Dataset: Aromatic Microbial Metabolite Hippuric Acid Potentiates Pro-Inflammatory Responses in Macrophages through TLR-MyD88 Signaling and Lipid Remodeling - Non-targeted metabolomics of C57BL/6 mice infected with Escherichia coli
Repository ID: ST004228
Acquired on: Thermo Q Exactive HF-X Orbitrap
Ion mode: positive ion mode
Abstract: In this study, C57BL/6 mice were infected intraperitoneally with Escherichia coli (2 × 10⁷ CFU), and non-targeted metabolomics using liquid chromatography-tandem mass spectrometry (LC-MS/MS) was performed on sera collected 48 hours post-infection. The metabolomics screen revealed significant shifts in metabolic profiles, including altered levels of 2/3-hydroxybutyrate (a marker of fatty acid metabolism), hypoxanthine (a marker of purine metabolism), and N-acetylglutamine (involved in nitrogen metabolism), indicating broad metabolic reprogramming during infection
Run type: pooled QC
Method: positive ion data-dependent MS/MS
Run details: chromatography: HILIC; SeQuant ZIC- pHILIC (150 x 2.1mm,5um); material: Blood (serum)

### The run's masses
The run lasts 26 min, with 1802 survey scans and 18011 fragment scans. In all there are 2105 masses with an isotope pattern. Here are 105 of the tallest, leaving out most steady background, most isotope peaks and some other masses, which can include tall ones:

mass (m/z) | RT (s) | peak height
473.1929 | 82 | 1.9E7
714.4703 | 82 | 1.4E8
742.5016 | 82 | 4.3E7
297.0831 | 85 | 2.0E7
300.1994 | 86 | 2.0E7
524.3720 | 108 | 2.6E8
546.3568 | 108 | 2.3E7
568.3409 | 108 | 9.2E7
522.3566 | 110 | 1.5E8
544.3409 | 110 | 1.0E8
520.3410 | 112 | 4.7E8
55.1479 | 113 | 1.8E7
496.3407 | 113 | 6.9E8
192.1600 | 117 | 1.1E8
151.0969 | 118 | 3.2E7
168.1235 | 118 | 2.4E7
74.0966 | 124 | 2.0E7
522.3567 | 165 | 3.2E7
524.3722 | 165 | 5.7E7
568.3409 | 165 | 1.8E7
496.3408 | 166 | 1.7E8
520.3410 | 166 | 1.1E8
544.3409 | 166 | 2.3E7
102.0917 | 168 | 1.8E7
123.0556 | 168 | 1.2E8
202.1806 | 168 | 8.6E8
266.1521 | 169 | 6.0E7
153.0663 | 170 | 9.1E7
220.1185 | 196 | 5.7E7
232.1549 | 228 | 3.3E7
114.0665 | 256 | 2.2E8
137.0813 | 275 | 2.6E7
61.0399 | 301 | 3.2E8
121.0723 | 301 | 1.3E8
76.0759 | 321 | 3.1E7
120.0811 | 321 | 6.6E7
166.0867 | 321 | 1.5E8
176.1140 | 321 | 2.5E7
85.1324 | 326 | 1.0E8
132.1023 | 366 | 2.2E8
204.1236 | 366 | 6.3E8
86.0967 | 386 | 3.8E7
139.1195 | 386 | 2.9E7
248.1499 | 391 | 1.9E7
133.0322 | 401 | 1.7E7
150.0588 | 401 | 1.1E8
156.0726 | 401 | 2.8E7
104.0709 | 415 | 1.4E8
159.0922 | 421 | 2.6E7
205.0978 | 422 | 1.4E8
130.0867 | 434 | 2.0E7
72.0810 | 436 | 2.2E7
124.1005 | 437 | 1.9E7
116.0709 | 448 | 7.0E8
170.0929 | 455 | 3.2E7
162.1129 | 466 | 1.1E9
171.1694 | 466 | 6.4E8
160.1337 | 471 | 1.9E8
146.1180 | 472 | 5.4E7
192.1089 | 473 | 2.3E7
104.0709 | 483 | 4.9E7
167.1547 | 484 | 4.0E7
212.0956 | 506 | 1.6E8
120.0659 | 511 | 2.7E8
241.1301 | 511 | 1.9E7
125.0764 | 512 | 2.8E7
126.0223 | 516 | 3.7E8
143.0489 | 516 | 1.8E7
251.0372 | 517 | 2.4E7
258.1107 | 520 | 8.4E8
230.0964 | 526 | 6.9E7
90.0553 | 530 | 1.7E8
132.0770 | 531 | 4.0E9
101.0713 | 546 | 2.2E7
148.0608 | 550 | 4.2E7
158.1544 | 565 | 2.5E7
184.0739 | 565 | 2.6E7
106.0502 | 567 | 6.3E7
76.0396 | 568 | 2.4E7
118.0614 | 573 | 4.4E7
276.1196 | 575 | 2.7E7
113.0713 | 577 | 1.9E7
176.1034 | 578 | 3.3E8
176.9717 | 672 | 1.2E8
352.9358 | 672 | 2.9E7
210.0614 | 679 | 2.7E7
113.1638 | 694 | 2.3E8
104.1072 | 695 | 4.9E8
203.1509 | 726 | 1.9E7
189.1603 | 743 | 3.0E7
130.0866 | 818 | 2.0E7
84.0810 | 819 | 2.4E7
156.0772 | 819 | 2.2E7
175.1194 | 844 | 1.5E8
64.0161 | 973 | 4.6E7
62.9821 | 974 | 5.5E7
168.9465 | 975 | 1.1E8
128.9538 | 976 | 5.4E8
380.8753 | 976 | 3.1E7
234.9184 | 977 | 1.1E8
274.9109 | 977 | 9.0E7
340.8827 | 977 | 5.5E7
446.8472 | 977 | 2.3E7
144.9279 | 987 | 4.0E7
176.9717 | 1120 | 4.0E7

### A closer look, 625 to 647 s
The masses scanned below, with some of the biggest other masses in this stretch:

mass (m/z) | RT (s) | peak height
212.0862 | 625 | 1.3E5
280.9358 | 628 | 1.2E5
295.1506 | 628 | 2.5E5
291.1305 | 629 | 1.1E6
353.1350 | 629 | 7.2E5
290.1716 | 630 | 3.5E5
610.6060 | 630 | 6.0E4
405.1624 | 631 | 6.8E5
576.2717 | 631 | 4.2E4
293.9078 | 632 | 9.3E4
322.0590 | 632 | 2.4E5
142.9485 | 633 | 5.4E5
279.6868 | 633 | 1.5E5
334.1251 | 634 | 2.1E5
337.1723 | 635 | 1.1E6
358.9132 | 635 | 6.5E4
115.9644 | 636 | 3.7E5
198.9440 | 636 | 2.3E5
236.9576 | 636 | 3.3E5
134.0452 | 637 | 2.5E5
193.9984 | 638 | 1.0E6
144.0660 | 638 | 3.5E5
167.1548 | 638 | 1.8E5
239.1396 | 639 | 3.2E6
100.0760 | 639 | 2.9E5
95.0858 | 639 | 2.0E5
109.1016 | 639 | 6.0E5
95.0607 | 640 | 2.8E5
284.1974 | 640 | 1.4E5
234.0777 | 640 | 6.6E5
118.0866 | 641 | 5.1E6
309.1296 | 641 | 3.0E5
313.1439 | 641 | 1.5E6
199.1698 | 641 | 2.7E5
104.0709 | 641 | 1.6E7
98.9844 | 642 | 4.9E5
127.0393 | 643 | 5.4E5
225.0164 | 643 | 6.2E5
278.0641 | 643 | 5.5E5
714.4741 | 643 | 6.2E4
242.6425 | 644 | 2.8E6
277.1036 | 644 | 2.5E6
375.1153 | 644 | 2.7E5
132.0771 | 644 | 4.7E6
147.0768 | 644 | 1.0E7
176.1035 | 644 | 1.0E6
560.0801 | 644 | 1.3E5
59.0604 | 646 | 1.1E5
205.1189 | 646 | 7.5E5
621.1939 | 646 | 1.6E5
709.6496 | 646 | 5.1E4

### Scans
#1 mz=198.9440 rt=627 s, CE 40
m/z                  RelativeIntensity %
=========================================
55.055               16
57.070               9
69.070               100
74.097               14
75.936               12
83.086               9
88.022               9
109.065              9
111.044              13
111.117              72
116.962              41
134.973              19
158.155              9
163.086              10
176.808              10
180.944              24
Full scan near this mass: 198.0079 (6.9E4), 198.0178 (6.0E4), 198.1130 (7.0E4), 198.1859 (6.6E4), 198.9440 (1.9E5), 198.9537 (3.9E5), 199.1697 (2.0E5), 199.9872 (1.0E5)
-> No formula scored well. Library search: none. The spectrum may be mixed.

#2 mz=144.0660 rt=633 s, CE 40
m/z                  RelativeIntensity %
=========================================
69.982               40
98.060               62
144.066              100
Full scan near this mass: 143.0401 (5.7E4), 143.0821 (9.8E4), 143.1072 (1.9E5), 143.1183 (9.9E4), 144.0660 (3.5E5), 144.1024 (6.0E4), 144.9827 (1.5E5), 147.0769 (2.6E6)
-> Losses from the precursor: CH2O2 to 98.060. Ion formula C6H10NO3+; adduct and structure open. This scan alone may not settle the call.

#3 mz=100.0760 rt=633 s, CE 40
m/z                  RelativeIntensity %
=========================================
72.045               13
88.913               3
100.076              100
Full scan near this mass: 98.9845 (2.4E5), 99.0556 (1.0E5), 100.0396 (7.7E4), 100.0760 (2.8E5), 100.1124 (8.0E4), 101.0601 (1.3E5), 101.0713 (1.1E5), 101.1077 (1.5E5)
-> Losses from the precursor: C2H4 to 72.045. Ion formula C5H10NO+; adduct and structure open. This scan alone may not settle the call.
Chance of each structure for C5H9NO [M+H]+: Butyl isocyanate, CCCCN=C=O: 16% | not listed: 84%

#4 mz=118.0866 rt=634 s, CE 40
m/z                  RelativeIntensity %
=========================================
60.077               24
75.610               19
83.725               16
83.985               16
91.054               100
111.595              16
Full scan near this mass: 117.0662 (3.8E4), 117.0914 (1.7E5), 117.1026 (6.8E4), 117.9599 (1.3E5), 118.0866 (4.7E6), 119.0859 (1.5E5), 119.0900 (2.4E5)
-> Tentative composition C5H12NO2+. Some main peaks are unassigned, so the spectrum may be mixed.

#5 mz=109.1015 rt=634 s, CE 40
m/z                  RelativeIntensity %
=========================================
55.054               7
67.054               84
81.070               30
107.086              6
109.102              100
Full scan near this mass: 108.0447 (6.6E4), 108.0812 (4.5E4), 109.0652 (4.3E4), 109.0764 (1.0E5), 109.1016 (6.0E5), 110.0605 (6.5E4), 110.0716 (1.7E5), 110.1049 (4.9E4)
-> Ion formula C8H13+; adduct and structure open.

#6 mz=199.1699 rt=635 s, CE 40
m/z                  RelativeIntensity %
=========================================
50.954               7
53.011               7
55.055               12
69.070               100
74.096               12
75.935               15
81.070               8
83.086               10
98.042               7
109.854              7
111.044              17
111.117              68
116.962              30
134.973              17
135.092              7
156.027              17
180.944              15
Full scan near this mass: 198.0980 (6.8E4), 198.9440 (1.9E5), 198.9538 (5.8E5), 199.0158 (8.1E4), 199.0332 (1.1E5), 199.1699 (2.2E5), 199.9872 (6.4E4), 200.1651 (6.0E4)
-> Ion formula C12H23O2+; adduct and structure open. Possibly formed in the source.

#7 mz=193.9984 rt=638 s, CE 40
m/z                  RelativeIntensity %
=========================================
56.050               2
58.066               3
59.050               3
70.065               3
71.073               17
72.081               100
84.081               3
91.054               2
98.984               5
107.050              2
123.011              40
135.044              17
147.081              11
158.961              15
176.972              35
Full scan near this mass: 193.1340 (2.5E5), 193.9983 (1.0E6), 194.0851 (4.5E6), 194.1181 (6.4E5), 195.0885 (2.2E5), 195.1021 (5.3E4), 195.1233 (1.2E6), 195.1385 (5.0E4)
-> Losses from the precursor: NH3 to 176.972. CH10NO6P2+; most likely CH6O6P2 as [M+NH4]+. No structure assigned. The spectrum may be mixed.

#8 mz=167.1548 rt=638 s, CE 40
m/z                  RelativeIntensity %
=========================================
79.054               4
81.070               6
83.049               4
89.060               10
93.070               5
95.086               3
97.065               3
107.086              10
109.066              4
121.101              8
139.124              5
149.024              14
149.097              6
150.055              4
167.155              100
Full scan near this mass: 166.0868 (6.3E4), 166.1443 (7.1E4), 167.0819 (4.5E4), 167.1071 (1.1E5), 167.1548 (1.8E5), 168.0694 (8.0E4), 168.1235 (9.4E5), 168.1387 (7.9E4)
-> Losses from the precursor: C2H4 to 139.124. Ion formula C10H19N2+; adduct and structure open. The spectrum may be mixed.

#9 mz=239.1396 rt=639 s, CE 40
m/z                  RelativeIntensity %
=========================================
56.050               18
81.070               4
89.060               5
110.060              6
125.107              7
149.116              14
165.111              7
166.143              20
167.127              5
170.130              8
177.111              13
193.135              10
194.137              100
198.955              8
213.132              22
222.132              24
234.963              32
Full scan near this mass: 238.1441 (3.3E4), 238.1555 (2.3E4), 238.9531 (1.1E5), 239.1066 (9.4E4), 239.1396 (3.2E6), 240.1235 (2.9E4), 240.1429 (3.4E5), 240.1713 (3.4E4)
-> Tentative composition C12H19N2O3+. The call may need more than this one scan. Some main peaks are unassigned, so the spectrum may be mixed.

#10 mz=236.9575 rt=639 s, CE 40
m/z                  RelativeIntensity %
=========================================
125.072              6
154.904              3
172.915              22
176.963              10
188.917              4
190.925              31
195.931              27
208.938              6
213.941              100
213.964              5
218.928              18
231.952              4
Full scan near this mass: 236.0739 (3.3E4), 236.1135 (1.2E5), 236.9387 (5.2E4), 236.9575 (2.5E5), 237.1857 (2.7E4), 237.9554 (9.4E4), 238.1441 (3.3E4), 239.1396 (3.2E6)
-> Reads as inorganic or metal-containing ion.

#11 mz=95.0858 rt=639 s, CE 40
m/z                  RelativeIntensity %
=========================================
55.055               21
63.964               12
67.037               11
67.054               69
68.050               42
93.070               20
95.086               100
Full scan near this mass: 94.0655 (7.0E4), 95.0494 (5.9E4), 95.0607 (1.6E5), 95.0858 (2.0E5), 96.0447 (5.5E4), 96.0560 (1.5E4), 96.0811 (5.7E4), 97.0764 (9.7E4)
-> Ion formula C7H11+; adduct and structure open. Possibly formed in the source.

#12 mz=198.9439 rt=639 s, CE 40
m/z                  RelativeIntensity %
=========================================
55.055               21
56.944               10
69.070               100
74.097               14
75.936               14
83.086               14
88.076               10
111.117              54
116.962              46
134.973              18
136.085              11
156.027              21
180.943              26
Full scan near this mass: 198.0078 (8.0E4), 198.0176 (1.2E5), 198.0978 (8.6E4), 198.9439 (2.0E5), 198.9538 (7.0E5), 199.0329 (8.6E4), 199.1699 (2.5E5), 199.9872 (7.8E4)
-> No formula scored well. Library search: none. The spectrum may be mixed.

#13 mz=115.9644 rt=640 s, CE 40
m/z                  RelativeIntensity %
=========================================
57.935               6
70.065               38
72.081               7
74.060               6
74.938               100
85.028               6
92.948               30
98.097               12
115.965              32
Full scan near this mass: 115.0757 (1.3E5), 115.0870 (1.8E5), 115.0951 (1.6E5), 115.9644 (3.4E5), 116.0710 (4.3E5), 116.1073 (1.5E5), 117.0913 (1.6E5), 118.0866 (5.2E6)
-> No formula scored well. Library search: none. The spectrum may be mixed.

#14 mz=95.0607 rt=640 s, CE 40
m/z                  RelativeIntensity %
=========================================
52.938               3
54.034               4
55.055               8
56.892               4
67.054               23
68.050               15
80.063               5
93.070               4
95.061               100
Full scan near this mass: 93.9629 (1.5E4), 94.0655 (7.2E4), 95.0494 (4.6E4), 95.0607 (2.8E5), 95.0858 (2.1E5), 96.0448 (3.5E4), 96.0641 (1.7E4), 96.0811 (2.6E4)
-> Losses from the precursor: HCN to 68.050. C5H7N2+; most likely C5H6N2 as [M+H]+. No structure assigned.

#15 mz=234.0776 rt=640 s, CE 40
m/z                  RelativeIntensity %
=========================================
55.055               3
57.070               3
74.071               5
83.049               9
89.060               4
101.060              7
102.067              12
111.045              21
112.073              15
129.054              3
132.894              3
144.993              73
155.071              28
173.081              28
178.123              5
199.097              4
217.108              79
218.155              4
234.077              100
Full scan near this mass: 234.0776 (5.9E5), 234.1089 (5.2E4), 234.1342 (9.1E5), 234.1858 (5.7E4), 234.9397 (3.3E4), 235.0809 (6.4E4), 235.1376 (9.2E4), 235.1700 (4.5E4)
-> C7H17NNaO4S+; most likely C7H17NO4S as [M+Na]+. No structure assigned. The spectrum may be mixed.

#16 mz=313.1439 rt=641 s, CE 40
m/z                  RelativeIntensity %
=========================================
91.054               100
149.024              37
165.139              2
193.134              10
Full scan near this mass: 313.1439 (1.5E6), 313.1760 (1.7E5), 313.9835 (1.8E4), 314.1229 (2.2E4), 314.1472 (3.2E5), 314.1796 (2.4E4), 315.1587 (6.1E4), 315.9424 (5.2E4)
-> Likely Benzyl butyl phthalate, CCCCOC(=O)c1ccccc1C(=O)OCc1ccccc1 or a close isomer (C19H20O4, [M+H]+). Likely class: Benzene and substituted derivatives.

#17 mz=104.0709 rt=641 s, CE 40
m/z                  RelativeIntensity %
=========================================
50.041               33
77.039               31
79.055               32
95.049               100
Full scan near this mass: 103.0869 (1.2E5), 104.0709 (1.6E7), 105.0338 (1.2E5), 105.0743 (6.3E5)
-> Ion formula C4H10NO2+; adduct and structure open. Some main peaks are unassigned, so the spectrum may be mixed.

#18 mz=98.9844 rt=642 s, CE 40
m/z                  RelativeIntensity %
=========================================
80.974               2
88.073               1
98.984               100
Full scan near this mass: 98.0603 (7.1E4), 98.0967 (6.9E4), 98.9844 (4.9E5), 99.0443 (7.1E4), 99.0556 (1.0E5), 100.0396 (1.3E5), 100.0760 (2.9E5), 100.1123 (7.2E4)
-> Ion formula H4O4P+; adduct and structure open. Possibly formed in the source.

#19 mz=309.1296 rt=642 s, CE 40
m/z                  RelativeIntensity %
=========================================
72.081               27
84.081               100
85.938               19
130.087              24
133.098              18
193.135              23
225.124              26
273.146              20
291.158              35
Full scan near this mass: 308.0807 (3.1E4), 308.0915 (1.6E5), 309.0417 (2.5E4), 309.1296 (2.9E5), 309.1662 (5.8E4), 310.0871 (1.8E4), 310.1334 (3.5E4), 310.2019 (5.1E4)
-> Small ions: 130.087 C6H12NO2+, 84.081 C5H10N+, 72.081 C4H10N+. No formula scored well. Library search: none.

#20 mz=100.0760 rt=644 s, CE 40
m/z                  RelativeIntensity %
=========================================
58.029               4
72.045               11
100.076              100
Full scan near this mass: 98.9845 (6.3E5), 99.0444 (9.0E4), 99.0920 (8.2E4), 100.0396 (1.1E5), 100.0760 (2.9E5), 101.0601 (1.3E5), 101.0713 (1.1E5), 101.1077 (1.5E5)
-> Ion formula C5H10NO+; adduct and structure open.

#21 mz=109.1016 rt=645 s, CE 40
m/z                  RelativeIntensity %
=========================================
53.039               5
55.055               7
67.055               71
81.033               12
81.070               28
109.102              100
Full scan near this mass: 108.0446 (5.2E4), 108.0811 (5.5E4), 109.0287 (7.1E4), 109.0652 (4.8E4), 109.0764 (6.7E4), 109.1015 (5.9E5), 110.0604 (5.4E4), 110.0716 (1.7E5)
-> Ion formula C8H13+; adduct and structure open.

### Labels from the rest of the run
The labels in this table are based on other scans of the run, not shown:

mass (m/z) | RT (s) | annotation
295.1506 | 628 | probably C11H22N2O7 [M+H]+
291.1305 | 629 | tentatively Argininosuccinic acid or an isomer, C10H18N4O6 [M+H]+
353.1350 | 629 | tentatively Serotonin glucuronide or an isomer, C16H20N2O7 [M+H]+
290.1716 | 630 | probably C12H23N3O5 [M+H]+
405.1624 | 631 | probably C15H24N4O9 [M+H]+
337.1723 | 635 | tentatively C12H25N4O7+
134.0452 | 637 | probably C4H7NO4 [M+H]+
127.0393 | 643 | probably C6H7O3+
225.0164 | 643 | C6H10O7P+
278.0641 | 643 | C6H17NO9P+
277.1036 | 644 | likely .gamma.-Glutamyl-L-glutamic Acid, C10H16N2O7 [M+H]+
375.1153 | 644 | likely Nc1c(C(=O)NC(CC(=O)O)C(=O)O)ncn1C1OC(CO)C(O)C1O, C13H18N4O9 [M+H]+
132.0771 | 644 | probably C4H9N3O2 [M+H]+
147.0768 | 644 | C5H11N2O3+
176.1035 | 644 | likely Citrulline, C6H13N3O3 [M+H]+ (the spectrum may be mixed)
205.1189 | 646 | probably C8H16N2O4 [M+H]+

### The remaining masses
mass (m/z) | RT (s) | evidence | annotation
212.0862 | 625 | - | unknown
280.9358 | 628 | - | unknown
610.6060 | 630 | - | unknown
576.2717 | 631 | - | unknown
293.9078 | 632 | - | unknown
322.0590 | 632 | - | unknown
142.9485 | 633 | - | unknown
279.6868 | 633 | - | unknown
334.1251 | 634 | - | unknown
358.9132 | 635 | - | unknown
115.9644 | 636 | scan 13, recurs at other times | unknown (perhaps background, or a peak's tail)
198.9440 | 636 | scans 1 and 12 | unknown
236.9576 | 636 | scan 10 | probably an inorganic or metal-containing ion
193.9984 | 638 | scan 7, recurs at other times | probably CH6O6P2 [M+NH4]+ (the spectrum may be mixed) (perhaps background, or a peak's tail)
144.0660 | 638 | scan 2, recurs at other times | probably C6H10NO3+ (perhaps background, or a peak's tail)
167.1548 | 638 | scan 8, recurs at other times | probably C10H19N2+ (the spectrum may be mixed) (perhaps background, or a peak's tail)
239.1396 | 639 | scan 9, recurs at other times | tentatively C12H19N2O3+ (the spectrum may be mixed) (perhaps background, or a peak's tail)
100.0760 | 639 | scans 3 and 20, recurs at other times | probably C5H10NO+ (perhaps background, or a peak's tail)
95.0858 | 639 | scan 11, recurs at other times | C7H11+ (perhaps background, or a peak's tail)
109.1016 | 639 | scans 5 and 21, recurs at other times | C8H13+ (perhaps background, or a peak's tail)
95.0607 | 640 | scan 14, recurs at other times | probably C5H6N2 [M+H]+ (perhaps background, or a peak's tail)
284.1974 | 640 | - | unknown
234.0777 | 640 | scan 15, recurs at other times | probably C7H17NO4S [M+Na]+ (the spectrum may be mixed) (perhaps background, or a peak's tail)
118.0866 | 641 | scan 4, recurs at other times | tentatively C5H12NO2+ (the spectrum may be mixed) (perhaps background, or a peak's tail)
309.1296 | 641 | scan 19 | unknown
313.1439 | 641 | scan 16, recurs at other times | likely Benzyl butyl phthalate or an isomer, C19H20O4 [M+H]+, usually a lab contaminant (perhaps background, or a peak's tail)
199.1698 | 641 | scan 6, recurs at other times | C12H23O2+ (perhaps background, or a peak's tail)
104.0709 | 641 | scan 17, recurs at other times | probably C4H10NO2+ (the spectrum may be mixed) (perhaps background, or a peak's tail)
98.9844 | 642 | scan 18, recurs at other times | probably H4O4P+ (perhaps background, or a peak's tail)
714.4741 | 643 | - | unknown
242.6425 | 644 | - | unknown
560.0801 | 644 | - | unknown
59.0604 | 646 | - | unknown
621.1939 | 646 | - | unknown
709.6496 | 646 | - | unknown